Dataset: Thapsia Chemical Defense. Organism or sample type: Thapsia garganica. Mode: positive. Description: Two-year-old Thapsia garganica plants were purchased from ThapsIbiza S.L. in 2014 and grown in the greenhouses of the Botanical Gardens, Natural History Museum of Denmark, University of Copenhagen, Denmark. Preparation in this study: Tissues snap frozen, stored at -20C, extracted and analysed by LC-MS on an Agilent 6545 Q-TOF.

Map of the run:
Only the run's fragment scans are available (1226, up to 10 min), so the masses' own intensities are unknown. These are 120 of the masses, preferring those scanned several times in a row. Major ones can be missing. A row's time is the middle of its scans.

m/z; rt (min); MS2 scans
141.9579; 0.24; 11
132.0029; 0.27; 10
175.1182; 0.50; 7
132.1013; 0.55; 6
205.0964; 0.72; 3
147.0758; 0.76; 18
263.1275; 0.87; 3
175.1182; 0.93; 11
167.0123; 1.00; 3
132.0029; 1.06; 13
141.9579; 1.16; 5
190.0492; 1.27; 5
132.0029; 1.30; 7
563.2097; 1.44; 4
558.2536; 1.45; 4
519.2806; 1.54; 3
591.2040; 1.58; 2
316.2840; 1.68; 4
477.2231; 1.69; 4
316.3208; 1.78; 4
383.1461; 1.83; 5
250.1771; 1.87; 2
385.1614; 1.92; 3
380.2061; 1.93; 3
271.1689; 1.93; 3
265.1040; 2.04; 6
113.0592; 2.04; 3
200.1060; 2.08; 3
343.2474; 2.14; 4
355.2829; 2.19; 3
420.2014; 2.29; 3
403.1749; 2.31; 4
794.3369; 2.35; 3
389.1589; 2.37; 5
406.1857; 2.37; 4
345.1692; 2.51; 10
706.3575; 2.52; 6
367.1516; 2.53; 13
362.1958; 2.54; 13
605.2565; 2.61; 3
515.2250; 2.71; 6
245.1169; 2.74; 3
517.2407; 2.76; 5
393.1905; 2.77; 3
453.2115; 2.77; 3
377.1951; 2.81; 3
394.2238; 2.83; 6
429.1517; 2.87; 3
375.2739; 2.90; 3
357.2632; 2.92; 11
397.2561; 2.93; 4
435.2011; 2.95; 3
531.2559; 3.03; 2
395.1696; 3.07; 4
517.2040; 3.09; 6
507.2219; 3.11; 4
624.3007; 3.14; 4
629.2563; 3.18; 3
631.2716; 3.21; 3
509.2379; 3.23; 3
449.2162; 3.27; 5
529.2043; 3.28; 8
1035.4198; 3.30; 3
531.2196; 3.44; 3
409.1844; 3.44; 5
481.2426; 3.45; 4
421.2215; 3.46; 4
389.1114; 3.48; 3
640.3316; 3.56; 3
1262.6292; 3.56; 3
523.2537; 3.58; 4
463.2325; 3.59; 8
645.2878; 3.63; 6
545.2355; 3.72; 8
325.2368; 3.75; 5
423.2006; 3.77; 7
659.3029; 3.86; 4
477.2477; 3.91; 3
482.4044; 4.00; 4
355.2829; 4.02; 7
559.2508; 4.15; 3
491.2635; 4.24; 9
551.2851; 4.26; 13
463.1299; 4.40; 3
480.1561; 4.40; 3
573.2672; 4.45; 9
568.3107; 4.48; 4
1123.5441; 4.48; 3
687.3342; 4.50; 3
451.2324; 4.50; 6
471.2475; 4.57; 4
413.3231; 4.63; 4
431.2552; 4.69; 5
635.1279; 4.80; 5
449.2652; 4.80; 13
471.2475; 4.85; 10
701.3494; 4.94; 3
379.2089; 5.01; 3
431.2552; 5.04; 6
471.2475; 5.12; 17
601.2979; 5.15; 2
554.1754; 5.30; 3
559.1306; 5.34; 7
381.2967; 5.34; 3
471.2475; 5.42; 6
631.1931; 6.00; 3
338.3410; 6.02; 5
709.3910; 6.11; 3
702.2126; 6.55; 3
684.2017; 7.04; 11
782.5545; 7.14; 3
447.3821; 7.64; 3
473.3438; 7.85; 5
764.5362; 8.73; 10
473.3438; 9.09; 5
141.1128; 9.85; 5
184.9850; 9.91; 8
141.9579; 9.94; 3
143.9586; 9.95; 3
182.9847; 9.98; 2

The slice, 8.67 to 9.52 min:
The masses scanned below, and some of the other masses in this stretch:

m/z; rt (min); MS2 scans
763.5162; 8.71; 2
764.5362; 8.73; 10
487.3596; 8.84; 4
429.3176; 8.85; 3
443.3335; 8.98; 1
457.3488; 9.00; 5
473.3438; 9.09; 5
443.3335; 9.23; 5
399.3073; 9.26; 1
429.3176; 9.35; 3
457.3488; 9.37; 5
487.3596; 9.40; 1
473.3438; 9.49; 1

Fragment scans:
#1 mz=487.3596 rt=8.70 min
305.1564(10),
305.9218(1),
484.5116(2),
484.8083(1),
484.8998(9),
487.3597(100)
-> Ion formula probably C25H52NaO7+. A better scan would help confirm this.

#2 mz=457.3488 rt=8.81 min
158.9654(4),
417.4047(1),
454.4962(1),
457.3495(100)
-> Ion formula probably C24H50NaO6+. A better scan would help confirm this.

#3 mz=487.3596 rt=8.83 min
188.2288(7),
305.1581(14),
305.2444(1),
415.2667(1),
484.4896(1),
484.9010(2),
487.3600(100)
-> C25H52NaO7+; most likely C25H52O7 as [M+Na]+. No structure assigned. Class: Organooxygen compounds. A better scan would help confirm this.
Possible structures for C25H52O7 [M+Na]+ (probability): CCCCCCCCCCCCCOCCOCCOCCOCCOCCOCCO, p=0.14; CCCCCCCCCCCC(C)OCCOCCOCCOCCOCCOCCO (in silico), p=0.04; not listed, p=0.82
Assigned peaks: m/z 305.1581 C12H26NaO7+; m/z 415.2667 C20H40NaO7+ loss of C5H12; m/z 487.3600 C25H52NaO7+ precursor

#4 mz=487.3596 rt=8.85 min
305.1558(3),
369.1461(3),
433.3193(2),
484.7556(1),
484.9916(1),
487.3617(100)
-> Ion formula probably C25H52NaO7+. A better scan would help confirm this.

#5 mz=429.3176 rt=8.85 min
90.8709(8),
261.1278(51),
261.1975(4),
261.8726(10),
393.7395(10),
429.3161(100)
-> Ion formula probably C22H46NaO6+. A better scan would help confirm this.

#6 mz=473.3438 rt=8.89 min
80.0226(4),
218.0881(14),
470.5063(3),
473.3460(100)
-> Ion formula probably C24H50NaO7+. A better scan would help confirm this.

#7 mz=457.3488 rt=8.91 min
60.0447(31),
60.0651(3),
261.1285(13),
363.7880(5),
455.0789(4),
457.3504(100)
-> Ion formula probably C24H50NaO6+. A better scan would help confirm this.

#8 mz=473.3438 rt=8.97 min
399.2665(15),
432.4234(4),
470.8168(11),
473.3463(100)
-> Ion formula probably C24H50NaO7+. A better scan would help confirm this.

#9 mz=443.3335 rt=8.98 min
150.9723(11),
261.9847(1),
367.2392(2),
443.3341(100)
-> Ion formula probably C23H48NaO6+. A better scan would help confirm this.

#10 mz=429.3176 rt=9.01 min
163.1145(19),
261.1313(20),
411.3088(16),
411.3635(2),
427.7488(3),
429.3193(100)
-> Ion formula probably C22H46NaO6+. A better scan would help confirm this.
Assigned peaks: m/z 261.1313 C10H22NaO6+; m/z 411.3088 C22H44NaO5+ loss of H2O; m/z 429.3193 C22H46NaO6+ precursor

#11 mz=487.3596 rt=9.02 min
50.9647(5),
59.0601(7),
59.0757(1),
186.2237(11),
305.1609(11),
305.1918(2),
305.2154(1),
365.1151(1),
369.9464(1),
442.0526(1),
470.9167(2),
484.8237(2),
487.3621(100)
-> Ion formula probably C25H52NaO7+. A better scan would help confirm this.

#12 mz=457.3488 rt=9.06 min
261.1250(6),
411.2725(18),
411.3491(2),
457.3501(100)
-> Ion formula probably C24H50NaO6+. A better scan would help confirm this.

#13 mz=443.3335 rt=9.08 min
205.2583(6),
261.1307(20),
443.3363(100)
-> C23H48NaO6+; most likely C23H48O6 as [M+Na]+. No structure assigned. Class: Organooxygen compounds. A better scan would help confirm this.
Possible structures for C23H48O6 [M+Na]+ (probability): 2-[2-[2-[2-(2-tridecoxyethoxy)ethoxy]ethoxy]ethoxy]ethanol, CCCCCCCCCCCCCOCCOCCOCCOCCOCCO, p=0.12; not listed, p=0.88
Assigned peaks: m/z 261.1307 C10H22NaO6+; m/z 443.3363 C23H48NaO6+ precursor

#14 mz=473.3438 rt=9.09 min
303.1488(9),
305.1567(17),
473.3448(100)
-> [M+Na]+ of C24H50O7; a weak lead is Hexaethylene glycol monododecyl ether, CCCCCCCCCCCCOCCOCCOCCOCCOCCOCCO or something close to it. A better scan would help confirm this.
Assigned peaks: m/z 305.1567 C12H26NaO7+; m/z 473.3448 C24H50NaO7+ precursor

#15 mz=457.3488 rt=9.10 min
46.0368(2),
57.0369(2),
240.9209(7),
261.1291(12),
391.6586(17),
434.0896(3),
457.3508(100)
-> Ion formula probably C24H50NaO6+. A better scan would help confirm this.

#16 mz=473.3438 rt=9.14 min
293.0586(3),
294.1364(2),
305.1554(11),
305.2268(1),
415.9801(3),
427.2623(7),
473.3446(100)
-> Ion formula probably C24H50NaO7+.

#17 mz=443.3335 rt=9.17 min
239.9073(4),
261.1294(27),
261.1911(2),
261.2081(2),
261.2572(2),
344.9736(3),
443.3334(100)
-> Ion formula probably C23H48NaO6+. A better scan would help confirm this.
Possible structures for C23H48O6 [M+Na]+ (probability): 2-[2-[2-[2-(2-tridecoxyethoxy)ethoxy]ethoxy]ethoxy]ethanol, CCCCCCCCCCCCCOCCOCCOCCOCCOCCO, p=0.13; CC(C)CCCCCCCCCCOCCOCCOCCOCCOCCO, p=0.04; not listed, p=0.83
Assigned peaks: m/z 261.1294 C10H22NaO6+; m/z 443.3334 C23H48NaO6+ precursor

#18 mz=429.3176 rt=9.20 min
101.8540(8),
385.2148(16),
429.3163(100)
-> Ion formula probably C22H46NaO6+. A better scan would help confirm this.

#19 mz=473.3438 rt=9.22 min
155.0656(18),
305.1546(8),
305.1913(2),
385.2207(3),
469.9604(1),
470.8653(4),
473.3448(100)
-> Ion formula probably C24H50NaO7+. A better scan would help confirm this.

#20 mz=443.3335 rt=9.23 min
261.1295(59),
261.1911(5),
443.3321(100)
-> Ion formula probably C23H48NaO6+. A better scan would help confirm this.
Possible structures for C23H48O6 [M+Na]+ (probability): 2-[2-[2-[2-(2-tridecoxyethoxy)ethoxy]ethoxy]ethoxy]ethanol, CCCCCCCCCCCCCOCCOCCOCCOCCOCCO, p=0.20; CCCCCCCCCC(CCC)OCCOCCOCCOCCOCCO, p=0.03; CC(C)CCCCCCCCCCOCCOCCOCCOCCOCCO, p=0.03; not listed, p=0.74
Assigned peaks: m/z 261.1295 C10H22NaO6+; m/z 443.3321 C23H48NaO6+ precursor

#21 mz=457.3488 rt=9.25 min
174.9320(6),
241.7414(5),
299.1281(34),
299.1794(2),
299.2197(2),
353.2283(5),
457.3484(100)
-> Ion formula probably C24H50NaO6+. A better scan would help confirm this.

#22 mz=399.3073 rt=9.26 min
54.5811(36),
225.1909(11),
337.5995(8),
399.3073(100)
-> Ion formula probably C21H44NaO5+. A better scan would help confirm this.

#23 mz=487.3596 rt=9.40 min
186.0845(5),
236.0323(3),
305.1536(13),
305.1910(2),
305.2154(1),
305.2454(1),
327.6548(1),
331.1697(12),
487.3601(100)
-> C25H52NaO7+; most likely C25H52O7 as [M+Na]+. No structure assigned. A better scan would help confirm this.
Possible structures for C25H52O7 [M+Na]+ (probability): CCCCCCCCCCCCCOCCOCCOCCOCCOCCOCCO, p=0.14; CCCCCCCCCCCC(C)OCCOCCOCCOCCOCCOCCO (in silico), p=0.04; not listed, p=0.82
Assigned peaks: m/z 305.1536 C12H26NaO7+; m/z 331.1697 C14H28NaO7+; m/z 487.3601 C25H52NaO7+ precursor

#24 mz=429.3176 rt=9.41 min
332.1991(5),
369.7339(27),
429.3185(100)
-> Ion formula probably C22H46NaO6+. A better scan would help confirm this.

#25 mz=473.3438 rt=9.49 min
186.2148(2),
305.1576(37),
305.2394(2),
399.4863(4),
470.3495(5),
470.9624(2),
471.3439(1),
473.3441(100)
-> [M+Na]+ of C24H50O7; a weak lead is Hexaethylene glycol monododecyl ether, CCCCCCCCCCCCOCCOCCOCCOCCOCCOCCO or something close to it. Class: Organooxygen compounds. A better scan would help confirm this.
Assigned peaks: m/z 305.1576 C12H26NaO7+; m/z 473.3441 C24H50NaO7+ precursor

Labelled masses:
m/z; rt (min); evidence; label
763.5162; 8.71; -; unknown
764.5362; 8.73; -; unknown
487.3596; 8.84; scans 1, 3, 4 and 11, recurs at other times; probably C25H52O7 [M+Na]+ (perhaps background, or a peak's tail)
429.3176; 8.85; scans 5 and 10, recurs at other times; tentatively C22H46NaO6+ (perhaps background, or a peak's tail)
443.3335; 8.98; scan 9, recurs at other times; tentatively C23H48NaO6+ (perhaps background, or a peak's tail)
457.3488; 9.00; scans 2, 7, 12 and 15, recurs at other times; tentatively C24H50NaO6+ (perhaps background, or a peak's tail)
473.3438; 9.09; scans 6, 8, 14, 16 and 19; tentatively Hexaethylene glycol monododecyl ether or an isomer, C24H50O7 [M+Na]+, usually a lab contaminant
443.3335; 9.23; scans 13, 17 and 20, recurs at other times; probably C23H48O6 [M+Na]+ (perhaps background, or a peak's tail)
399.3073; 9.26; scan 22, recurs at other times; tentatively C21H44NaO5+ (perhaps background, or a peak's tail)
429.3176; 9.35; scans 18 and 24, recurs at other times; tentatively C22H46NaO6+ (perhaps background, or a peak's tail)
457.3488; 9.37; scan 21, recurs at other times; tentatively C24H50NaO6+ (perhaps background, or a peak's tail)
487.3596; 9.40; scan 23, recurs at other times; probably C25H52O7 [M+Na]+ (perhaps background, or a peak's tail)
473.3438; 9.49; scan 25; tentatively Hexaethylene glycol monododecyl ether or an isomer, C24H50O7 [M+Na]+, usually a lab contaminant